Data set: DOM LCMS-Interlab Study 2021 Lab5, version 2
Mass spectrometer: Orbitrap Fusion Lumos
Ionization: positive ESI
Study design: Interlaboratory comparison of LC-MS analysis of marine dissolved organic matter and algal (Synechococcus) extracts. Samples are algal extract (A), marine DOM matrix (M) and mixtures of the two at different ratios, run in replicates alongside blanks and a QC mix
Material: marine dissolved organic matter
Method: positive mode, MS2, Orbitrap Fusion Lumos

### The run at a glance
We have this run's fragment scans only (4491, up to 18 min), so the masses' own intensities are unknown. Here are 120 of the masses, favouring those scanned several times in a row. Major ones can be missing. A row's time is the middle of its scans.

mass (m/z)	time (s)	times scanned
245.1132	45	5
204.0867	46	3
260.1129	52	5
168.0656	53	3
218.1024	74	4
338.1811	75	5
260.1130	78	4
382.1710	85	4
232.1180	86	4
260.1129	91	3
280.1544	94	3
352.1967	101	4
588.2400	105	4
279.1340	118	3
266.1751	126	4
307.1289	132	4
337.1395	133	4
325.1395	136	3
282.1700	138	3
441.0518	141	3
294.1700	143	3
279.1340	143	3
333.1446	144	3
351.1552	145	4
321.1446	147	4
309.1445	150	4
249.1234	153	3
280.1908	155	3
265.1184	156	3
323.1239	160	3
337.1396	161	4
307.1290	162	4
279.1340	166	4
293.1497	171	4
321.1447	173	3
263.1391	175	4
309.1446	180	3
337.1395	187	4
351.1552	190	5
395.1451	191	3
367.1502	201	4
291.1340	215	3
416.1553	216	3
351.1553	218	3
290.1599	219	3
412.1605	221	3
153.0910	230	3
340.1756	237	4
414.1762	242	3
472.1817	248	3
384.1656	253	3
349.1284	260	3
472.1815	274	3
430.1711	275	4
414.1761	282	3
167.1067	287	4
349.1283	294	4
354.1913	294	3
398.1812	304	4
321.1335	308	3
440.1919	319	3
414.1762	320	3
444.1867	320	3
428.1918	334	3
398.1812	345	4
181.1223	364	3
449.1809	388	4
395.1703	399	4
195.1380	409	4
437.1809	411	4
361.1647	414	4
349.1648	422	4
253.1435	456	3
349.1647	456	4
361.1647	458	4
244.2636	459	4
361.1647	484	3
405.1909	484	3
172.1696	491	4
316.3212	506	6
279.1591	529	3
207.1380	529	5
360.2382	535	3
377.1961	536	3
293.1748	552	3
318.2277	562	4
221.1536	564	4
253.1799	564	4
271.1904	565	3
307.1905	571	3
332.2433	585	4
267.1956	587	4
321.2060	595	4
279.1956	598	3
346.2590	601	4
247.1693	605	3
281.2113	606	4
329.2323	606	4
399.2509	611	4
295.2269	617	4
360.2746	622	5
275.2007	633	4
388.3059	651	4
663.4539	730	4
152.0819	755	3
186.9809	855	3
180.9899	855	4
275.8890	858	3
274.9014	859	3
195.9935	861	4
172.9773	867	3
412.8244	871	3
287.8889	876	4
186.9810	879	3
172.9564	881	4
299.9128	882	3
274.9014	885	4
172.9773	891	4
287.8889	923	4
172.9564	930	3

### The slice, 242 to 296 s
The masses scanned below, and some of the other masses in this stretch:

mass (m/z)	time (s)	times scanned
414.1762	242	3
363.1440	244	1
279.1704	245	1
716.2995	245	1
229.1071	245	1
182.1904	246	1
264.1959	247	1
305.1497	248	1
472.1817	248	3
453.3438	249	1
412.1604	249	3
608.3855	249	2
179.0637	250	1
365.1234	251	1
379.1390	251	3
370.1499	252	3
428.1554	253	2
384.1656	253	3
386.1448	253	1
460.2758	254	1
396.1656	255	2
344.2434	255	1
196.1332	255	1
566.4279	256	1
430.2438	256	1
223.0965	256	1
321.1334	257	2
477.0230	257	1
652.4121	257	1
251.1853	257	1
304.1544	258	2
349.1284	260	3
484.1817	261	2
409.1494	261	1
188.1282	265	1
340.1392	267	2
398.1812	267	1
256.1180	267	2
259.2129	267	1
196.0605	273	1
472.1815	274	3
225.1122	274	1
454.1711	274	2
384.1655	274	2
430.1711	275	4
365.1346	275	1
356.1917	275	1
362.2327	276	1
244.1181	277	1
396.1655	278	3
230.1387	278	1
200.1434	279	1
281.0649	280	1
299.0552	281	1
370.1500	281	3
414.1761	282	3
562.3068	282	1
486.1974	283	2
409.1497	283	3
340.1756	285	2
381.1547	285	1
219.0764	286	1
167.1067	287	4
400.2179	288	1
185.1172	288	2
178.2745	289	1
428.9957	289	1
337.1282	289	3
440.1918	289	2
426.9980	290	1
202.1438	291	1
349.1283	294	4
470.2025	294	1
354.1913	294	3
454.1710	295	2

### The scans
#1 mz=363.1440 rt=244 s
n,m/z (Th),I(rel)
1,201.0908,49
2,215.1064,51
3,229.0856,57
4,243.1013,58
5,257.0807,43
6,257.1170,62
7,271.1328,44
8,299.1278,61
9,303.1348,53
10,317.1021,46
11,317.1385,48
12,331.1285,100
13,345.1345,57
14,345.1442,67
Ion C19H23O7+, likely [M+H]+ of C19H22O7; structure open.
Peak assignments: 201.0908 C13H13O2+; 215.1064 C14H15O2+; 229.0856 C14H13O3+; 243.1013 C15H15O3+; 257.0807 C15H13O4+; 257.1170 C16H17O3+; 271.1328 C17H19O3+; 299.1278 C18H19O4+; 317.1021 C17H17O6+; 317.1385 C18H21O5+

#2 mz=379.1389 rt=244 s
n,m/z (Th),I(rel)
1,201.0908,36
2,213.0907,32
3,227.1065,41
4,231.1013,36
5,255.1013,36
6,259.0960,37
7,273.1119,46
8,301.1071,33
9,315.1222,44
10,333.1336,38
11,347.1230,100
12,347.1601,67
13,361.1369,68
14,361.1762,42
Neutral losses: CH2O2 to 333.1336, CH2O2 + H2O to 315.1222.

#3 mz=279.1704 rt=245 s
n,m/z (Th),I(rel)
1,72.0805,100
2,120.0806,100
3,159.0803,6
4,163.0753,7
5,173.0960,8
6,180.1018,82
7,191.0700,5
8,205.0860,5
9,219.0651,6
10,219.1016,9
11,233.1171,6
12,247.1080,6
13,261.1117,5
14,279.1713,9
[M+H]+ of C15H22N2O3; a weak lead is COC(=O)C(Cc1ccccc1)NC(=O)C(N)C(C)C or something close to it. Class: Carboxylic acids and derivatives.
Peak assignments: 72.0805 C4H10N+; 120.0806 C8H10N+; 159.0803 C11H11O+; 163.0753 C10H11O2+; 173.0960 C12H13O+; 180.1018 C10H14NO2+; 191.0700 C11H11O3+; 205.0860 C12H13O3+; 219.1016 C13H15O3+; 233.1171 C14H17O3+; 279.1713 C15H23N2O3+ precursor

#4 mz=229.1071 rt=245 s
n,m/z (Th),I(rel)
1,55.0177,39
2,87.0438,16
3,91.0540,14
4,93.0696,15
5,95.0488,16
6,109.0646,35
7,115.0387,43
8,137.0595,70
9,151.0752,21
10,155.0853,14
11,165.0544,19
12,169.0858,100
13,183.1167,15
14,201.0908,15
Ion C11H17O5+, likely [M+H]+ of C11H16O5; structure open.
Peak assignments: 55.0177 C3H3O+; 87.0438 C4H7O2+; 91.0540 C7H7+; 93.0696 C7H9+; 95.0488 C6H7O+; 109.0646 C7H9O+; 115.0387 C5H7O3+; 137.0595 C8H9O2+; 151.0752 C9H11O2+; 165.0544 C9H9O3+; 169.0858 C9H13O3+

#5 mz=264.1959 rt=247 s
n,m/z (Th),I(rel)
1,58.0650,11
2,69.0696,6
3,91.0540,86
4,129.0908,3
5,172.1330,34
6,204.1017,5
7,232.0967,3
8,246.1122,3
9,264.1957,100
Ion C16H26NO2+, likely [M]+ of C16H26NO2; structure open.
Peak assignments: 58.0650 C3H8N+; 69.0696 C5H9+; 91.0540 C7H7+; 172.1330 C9H18NO2+; 264.1957 C16H26NO2+ precursor
Possible structures (probability): 0.21 COC(=O)CCCCC[N+](C)(C)Cc1ccccc1 as [M]+ (in silico); 0.09 methyl 6-[benzyl(ethyl)amino]hexanoate, CCN(CCCCCC(=O)OC)Cc1ccccc1 as [M+H]+; 0.70 something else

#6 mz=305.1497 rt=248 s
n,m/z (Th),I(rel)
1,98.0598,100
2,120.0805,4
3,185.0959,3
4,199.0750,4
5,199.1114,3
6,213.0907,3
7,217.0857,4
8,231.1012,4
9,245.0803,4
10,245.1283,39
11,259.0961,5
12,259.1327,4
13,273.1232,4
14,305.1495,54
Ion C16H21N2O4+, likely [M+H]+ of C16H20N2O4; structure open. Class: Carboxylic acids and derivatives.
Peak assignments: 98.0598 C5H8NO+; 120.0805 C8H10N+; 245.1283 C14H17N2O2+; 259.0961 C15H15O4+; 273.1232 C15H17N2O3+; 305.1495 C16H21N2O4+ precursor
Possible structures (probability): 0.08 CNC(CCC(=O)O)C(=O)NC(Cc1ccccc1)C(=O)OC as [M+H-H2O]+; 0.03 COC(=O)C(Cc1ccccc1)NC(=O)C1CCC(=O)N1C as [M+H]+ (in silico); 0.89 something else

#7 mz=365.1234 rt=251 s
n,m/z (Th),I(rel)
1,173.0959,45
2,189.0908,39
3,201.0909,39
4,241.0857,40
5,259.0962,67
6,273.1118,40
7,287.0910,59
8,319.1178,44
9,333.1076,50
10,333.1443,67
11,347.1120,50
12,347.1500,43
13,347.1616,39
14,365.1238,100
Probably not a sample metabolite as such: calcium adduct ion, CaC16H25N2O3S+.

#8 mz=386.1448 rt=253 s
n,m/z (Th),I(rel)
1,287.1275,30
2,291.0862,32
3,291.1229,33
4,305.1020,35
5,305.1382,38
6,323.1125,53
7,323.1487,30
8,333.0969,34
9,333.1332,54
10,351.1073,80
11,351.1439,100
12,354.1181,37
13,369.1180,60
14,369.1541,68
Composition C17H24NO9+; not identified further.
Peak assignments: 291.0862 C15H15O6+; 291.1229 C16H19O5+; 305.1020 C16H17O6+; 323.1125 C16H19O7+; 333.0969 C17H17O7+; 351.1073 C17H19O8+; 354.1181 C16H20NO8+; 369.1180 C17H21O9+

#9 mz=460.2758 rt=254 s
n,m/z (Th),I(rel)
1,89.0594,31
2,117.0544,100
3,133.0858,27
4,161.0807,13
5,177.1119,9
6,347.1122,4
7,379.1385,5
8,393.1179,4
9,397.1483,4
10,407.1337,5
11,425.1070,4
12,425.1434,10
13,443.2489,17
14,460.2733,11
Likely COC(=O)COCCOCCOCCOCCOCCOCCOCCOCCO (C19H38O11, [M+NH4]+). Class: Carboxylic acids and derivatives.
Peak assignments: 89.0594 C4H9O2+ (piece *CCOCCO); 117.0544 C5H9O3+; 133.0858 C6H13O3+ (piece *CCOCCOCCO); 161.0807 C7H13O4+; 177.1119 C8H17O4+ (piece *CCOCCOCCOCCO); 443.2489 C19H39O11+; 460.2733 C19H42NO11+ precursor
Possible structures for C19H38O11 [M+NH4]+ (probability): 0.71 COC(=O)COCCOCCOCCOCCOCCOCCOCCOCCO; 0.05 O=C(O)CCOCCOCCOCCOCCOCCOCCOCCOCCO; 0.24 something else

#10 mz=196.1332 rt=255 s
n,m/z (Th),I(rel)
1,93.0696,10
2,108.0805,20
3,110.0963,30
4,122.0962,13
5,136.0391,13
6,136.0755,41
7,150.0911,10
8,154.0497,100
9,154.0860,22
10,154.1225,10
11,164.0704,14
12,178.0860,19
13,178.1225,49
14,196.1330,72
Composition C11H18NO2+; not identified further.
Peak assignments: 93.0696 C7H9+; 108.0805 C7H10N+; 110.0963 C7H12N+; 122.0962 C8H12N+; 136.0755 C8H10NO+; 150.0911 C9H12NO+; 154.0860 C8H12NO2+; 154.1225 C9H16NO+; 178.1225 C11H16NO+; 196.1330 C11H18NO2+ precursor

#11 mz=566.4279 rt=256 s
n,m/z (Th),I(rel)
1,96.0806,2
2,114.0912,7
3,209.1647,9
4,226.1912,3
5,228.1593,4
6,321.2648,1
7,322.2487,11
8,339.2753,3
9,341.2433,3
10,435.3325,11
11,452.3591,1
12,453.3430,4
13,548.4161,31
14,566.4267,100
[M+H]+ of C30H55N5O5; best candidate, uncertain: O=C1CCCCCNC(=O)CCCCCNC(=O)CCCCCNC(=O)CCCCCNC(=O)CCCCCN1.
Peak assignments: 96.0806 C6H10N+; 114.0912 C6H12NO+; 209.1647 C12H21N2O+; 226.1912 C12H24N3O+; 228.1593 C12H22NO3+; 322.2487 C18H32N3O2+; 339.2753 C18H35N4O2+; 341.2433 C18H33N2O4+; 435.3325 C24H43N4O3+; 452.3591 C24H46N5O3+; 453.3430 C24H45N4O4+; 548.4161 C30H54N5O4+; 566.4267 C30H56N5O5+ precursor
Possible structures for C30H55N5O5 [M+H]+ (probability): 0.58 O=C1CCCCCNC(=O)CCCCCNC(=O)CCCCCNC(=O)CCCCCNC(=O)CCCCCN1; 0.42 something else

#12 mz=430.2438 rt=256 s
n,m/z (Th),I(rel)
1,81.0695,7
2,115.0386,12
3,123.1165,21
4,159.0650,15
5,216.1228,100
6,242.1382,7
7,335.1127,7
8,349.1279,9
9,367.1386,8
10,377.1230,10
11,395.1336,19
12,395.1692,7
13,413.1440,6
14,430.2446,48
[M+H]+ of C21H35NO8; a weak lead is COC(=O)CCC(=O)OCCN1C(C)(C)CC(OC(=O)CCC(=O)OC)CC1(C)C or something close to it. Class: Carboxylic acids and derivatives.
Peak assignments: 81.0695 C6H9+; 115.0386 C5H7O3+; 123.1165 C9H15+; 159.0650 C7H11O4+; 216.1228 C10H18NO4+; 242.1382 C12H20NO4+; 430.2446 C21H36NO8+ precursor
Possible structures for C21H35NO8 [M+H]+ (probability): 0.27 COC(=O)CCC(=O)OCCN1C(C)(C)CC(OC(=O)CCC(=O)OC)CC1(C)C; 0.03 CC1(C)CC(OC(=O)CCCC(=O)O)CC(C)(C)N1CCOC(=O)CCCC(=O)O (in silico); 0.70 something else

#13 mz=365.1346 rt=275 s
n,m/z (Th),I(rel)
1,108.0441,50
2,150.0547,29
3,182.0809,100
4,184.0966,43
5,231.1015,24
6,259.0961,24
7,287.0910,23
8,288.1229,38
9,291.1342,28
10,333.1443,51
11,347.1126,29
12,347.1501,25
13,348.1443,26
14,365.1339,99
Ion formula probably C17H21N2O7+. This spectrum alone may not be enough to confirm it.
Peak assignments: 108.0441 C6H6NO+; 150.0547 C8H8NO2+; 182.0809 C9H12NO3+; 184.0966 C9H14NO3+; 231.1015 C14H15O3+; 259.0961 C15H15O4+; 287.0910 C16H15O5+; 288.1229 C16H18NO4+; 291.1342 C15H19N2O4+; 365.1339 C17H21N2O7+ precursor

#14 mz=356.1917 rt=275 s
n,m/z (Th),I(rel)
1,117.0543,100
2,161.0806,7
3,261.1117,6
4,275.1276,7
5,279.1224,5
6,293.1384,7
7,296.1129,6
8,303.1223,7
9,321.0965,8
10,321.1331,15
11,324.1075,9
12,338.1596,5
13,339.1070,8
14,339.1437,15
[M+NH4]+ of C14H26O9; a weak lead is COC(=O)COCCOCCOCCOCCOCC(=O)OC or something close to it.
Peak assignments: 117.0543 C5H9O3+; 161.0806 C7H13O4+
Possible structures for C14H26O9 [M+NH4]+ (probability): 0.22 COC(=O)COCCOCCOCCOCCOCC(=O)OC; 0.09 O=C(O)CCOCCOCCOCCOCCOCCC(=O)O; 0.69 something else

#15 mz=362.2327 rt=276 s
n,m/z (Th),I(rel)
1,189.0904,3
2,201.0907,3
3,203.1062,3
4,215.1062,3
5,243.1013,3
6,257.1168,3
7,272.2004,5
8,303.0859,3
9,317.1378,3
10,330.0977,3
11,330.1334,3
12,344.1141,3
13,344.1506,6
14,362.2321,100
Ion formula probably C21H32NO4+. A better scan would help confirm this.

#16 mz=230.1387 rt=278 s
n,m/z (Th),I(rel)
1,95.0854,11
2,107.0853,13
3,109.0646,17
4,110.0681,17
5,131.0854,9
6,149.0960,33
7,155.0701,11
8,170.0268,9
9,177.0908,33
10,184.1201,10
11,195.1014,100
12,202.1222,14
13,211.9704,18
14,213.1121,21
Ion C11H20NO4+, likely [M+NH4]+ of C11H16O4; structure open. A better scan would help confirm this.
Peak assignments: 95.0854 C7H11+; 107.0853 C8H11+; 109.0646 C7H9O+; 131.0854 C10H11+; 149.0960 C10H13O+; 155.0701 C8H11O3+; 177.0908 C11H13O2+; 195.1014 C11H15O3+; 213.1121 C11H17O4+

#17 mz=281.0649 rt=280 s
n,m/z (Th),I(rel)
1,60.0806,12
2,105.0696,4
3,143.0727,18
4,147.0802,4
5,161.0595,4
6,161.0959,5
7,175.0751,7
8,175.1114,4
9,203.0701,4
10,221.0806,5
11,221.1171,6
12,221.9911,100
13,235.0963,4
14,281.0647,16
Ion C13H18BrN2+, likely [M]+ of C13H18BrN2; structure open.
Peak assignments: 60.0806 C3H10N+; 143.0727 C10H9N+•; 221.9911 C10H9BrN+; 281.0647 C13H18BrN2+ precursor
Possible structures for C13H18BrN2 [M]+ (probability): 0.16 2-(5-bromo-1H-indol-3-yl)ethyl-trimethylazanium, C[N+](C)(C)CCc1c[nH]c2ccc(Br)cc12; 0.05 C[N+](C)(C)CCc1c[nH]c2cc(Br)ccc12 (in silico); 0.79 something else

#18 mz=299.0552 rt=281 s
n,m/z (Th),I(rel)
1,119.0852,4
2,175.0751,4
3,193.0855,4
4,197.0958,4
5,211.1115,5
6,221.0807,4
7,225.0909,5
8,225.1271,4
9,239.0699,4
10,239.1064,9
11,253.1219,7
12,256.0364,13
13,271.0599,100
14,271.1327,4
Ion C16H11O6+, likely [M+H]+ of C16H10O6; structure open.
Peak assignments: 256.0364 C14H8O5+•; 271.0599 C15H11O5+

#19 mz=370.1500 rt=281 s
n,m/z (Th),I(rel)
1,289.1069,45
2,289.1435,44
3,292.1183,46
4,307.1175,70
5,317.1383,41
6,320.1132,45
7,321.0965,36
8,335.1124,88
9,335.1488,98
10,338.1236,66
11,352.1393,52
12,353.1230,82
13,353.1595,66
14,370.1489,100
Composition C17H24NO8+; not identified further.
Peak assignments: 289.1069 C16H17O5+; 292.1183 C15H18NO5+; 307.1175 C16H19O6+; 320.1132 C16H18NO6+; 321.0965 C16H17O7+; 335.1124 C17H19O7+; 338.1236 C16H20NO7+; 352.1393 C17H22NO7+; 353.1230 C17H21O8+; 370.1489 C17H24NO8+ precursor

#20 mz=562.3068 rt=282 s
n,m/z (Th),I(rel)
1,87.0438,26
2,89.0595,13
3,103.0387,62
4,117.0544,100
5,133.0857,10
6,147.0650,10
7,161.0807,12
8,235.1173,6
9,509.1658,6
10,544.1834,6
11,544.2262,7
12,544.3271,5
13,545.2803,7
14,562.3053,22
[M+NH4]+ of C23H44O14; best candidate, uncertain: COC(=O)COCCOCCOCCOCCOCCOCCOCCOCCOCCOCC(=O)O. Class: Carboxylic acids and derivatives.
Peak assignments: 87.0438 C4H7O2+; 89.0595 C4H9O2+; 103.0387 C4H7O3+; 117.0544 C5H9O3+; 133.0857 C6H13O3+; 147.0650 C6H11O4+; 161.0807 C7H13O4+; 235.1173 C10H19O6+; 545.2803 C23H45O14+; 562.3053 C23H48NO14+ precursor
Possible structures for C23H44O14 [M+NH4]+ (probability): 0.60 COC(=O)COCCOCCOCCOCCOCCOCCOCCOCCOCCOCC(=O)O; 0.40 something else

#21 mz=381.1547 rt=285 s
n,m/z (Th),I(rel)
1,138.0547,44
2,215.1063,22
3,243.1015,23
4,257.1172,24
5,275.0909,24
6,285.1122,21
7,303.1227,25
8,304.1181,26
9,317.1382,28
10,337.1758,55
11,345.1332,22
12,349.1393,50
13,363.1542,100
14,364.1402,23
Ion C19H25O8+, likely [M+H]+ of C19H24O8; structure open.
Peak assignments: 215.1063 C14H15O2+; 243.1015 C15H15O3+; 257.1172 C16H17O3+; 275.0909 C15H15O5+; 285.1122 C17H17O4+; 303.1227 C17H19O5+; 317.1382 C18H21O5+; 345.1332 C19H21O6+

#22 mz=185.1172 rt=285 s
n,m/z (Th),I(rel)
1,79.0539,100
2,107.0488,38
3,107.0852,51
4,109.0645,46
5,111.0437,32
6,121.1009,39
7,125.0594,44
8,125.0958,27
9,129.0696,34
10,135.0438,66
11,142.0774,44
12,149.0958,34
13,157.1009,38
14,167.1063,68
Ion C10H17O3+, likely [M+H]+ of C10H16O3; structure open.
Peak assignments: 79.0539 C6H7+; 107.0488 C7H7O+; 107.0852 C8H11+; 109.0645 C7H9O+; 111.0437 C6H7O2+; 121.1009 C9H13+; 125.0594 C7H9O2+; 125.0958 C8H13O+; 149.0958 C10H13O+; 167.1063 C10H15O2+

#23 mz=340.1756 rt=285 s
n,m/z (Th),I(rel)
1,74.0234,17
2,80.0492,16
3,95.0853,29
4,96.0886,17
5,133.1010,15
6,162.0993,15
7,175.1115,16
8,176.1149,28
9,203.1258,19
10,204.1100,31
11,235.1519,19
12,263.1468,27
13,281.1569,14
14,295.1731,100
Composition C17H26NO6+; not identified further. A better scan would help confirm this. Much of the strong signal is not assigned to this ion.

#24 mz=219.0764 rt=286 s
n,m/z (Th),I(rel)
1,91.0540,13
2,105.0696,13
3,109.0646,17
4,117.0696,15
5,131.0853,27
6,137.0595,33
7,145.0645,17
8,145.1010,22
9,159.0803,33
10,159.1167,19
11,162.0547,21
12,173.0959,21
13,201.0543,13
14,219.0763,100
Ion formula probably C11H11N2O3+.
Peak assignments: 91.0540 C7H7+; 105.0696 C8H9+; 109.0646 C7H9O+; 117.0696 C9H9+; 131.0853 C10H11+; 137.0595 C8H9O2+; 145.0645 C10H9O+; 162.0547 C9H8NO2+; 219.0763 C11H11N2O3+ precursor

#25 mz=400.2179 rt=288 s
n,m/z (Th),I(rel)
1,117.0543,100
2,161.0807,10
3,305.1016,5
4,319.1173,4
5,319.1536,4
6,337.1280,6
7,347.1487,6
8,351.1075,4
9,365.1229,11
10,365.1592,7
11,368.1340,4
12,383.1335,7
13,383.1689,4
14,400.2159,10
[M+NH4]+ of C16H30O10; a weak lead is COC(=O)COCCOCCOCCOCCOCCOCC(=O)OC or something close to it. Class: Carboxylic acids and derivatives.
Peak assignments: 117.0543 C5H9O3+; 161.0807 C7H13O4+; 400.2159 C16H34NO10+ precursor
Possible structures for C16H30O10 [M+NH4]+ (probability): 0.07 COC(=O)COCCOCCOCCOCCOCCOCC(=O)OC; 0.07 O=C(O)CCOCCOCCOCCOCCOCCOCCC(=O)O; 0.86 something else

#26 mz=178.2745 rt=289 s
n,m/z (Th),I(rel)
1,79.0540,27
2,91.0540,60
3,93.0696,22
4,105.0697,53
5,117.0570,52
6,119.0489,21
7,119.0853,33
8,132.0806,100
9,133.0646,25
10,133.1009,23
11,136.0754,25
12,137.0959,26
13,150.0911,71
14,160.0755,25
Not annotated.

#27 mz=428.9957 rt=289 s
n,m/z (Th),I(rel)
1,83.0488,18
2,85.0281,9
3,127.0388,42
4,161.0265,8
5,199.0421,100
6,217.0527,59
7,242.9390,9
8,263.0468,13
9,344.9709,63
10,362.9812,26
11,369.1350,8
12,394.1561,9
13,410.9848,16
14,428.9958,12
Neutral losses: H2O to 410.9848. Fragments with one fitting formula: 127.0388 C6H7O3+, 85.0281 C4H5O2+, 83.0488 C5H7O+.

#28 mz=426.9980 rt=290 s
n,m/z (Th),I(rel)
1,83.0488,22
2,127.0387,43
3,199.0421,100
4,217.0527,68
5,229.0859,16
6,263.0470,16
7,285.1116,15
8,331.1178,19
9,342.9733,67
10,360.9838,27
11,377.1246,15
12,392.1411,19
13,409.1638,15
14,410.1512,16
Fragments with one fitting formula: 127.0387 C6H7O3+, 83.0488 C5H7O+.

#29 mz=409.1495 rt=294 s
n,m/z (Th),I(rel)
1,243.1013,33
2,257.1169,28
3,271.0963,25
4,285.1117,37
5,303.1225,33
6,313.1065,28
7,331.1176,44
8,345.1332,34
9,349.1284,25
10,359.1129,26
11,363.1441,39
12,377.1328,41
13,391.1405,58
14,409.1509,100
Ion C20H25O9+, likely [M+H]+ of C20H24O9; structure open.
Peak assignments: 243.1013 C15H15O3+; 257.1169 C16H17O3+; 271.0963 C16H15O4+; 285.1117 C17H17O4+; 303.1225 C17H19O5+; 313.1065 C18H17O5+; 331.1176 C18H19O6+; 345.1332 C19H21O6+; 349.1284 C18H21O7+; 359.1129 C19H19O7+; 363.1441 C19H23O7+; 409.1509 C20H25O9+ precursor

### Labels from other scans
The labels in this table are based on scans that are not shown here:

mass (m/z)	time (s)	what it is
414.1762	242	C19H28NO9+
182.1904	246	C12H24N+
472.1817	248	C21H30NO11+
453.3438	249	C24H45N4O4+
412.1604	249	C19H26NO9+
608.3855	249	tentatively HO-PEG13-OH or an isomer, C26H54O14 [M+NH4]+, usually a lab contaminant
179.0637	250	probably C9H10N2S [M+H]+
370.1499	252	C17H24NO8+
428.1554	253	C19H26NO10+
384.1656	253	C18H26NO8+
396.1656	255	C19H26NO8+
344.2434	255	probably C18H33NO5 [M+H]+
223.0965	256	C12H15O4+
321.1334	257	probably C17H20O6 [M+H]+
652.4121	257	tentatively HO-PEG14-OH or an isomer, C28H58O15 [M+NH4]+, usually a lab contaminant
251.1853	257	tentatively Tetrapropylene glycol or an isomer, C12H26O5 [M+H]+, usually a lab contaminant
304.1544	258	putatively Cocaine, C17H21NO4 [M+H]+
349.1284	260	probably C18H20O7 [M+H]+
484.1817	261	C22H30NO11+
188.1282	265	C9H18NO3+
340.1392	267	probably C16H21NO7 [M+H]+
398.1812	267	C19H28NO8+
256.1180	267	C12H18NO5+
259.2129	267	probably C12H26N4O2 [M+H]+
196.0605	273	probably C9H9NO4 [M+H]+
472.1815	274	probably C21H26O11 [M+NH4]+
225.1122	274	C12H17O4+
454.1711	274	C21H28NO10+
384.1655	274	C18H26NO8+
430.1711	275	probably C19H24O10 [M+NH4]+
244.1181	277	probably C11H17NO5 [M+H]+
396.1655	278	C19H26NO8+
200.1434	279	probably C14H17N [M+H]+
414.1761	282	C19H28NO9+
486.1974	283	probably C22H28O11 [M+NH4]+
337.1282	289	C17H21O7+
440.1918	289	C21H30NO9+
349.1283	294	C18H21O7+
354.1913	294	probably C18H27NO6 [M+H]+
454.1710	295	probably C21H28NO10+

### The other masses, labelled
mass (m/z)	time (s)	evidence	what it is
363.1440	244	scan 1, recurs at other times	probably C19H22O7 [M+H]+ (perhaps background, or a peak's tail)
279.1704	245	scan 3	tentatively COC(=O)C(Cc1ccccc1)NC(=O)C(N)C(C)C or an isomer, C15H22N2O3 [M+H]+
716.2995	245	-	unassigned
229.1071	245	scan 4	probably C11H16O5 [M+H]+
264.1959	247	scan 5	probably C16H26NO2 [M]+
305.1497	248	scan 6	probably C16H20N2O4 [M+H]+
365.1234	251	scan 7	probably a calcium adduct ion
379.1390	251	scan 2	unassigned
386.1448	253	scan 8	C17H24NO9+
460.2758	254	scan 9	likely COC(=O)COCCOCCOCCOCCOCCOCCOCCOCCO, C19H38O11 [M+NH4]+, usually a lab contaminant
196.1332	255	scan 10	C11H18NO2+
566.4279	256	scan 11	tentatively O=C1CCCCCNC(=O)CCCCCNC(=O)CCCCCNC(=O)CCCCCNC(=O)CCCCCN1, C30H55N5O5 [M+H]+, usually a lab contaminant
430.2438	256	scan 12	tentatively COC(=O)CCC(=O)OCCN1C(C)(C)CC(OC(=O)CCC(=O)OC)CC1(C)C or an isomer, C21H35NO8 [M+H]+, usually a lab contaminant
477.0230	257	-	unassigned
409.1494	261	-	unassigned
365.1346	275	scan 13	tentatively C17H21N2O7+
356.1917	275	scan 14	tentatively COC(=O)COCCOCCOCCOCCOCC(=O)OC or an isomer, C14H26O9 [M+NH4]+, usually a lab contaminant
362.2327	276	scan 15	tentatively C21H32NO4+
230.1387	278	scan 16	probably C11H16O4 [M+NH4]+
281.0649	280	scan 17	probably C13H18BrN2 [M]+
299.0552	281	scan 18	probably C16H10O6 [M+H]+
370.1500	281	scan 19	C17H24NO8+
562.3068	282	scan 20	tentatively COC(=O)COCCOCCOCCOCCOCCOCCOCCOCCOCCOCC(=O)O, C23H44O14 [M+NH4]+, usually a lab contaminant
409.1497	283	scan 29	probably C20H24O9 [M+H]+
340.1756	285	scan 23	probably C17H26NO6+ (the spectrum may be mixed)
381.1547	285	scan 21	probably C19H24O8 [M+H]+
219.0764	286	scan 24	tentatively C11H11N2O3+
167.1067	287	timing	probably [M+H-H2O]+ of the molecule that gives 185.1172 (C10H16O3)
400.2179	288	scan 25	tentatively COC(=O)COCCOCCOCCOCCOCCOCC(=O)OC or an isomer, C16H30O10 [M+NH4]+, usually a lab contaminant
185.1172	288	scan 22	probably C10H16O3 [M+H]+
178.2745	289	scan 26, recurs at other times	unassigned (perhaps background, or a peak's tail)
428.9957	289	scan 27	unassigned
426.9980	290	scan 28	unassigned
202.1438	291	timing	probably [M+NH4]+ of the molecule that gives 185.1172 (C10H16O3)
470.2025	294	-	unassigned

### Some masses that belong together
- At 288 s, 3 masses probably come from one molecule, C10H16O3: 185.1172 [M+H]+, 202.1438 [M+NH4]+ and 167.1067 [M+H-H2O]+.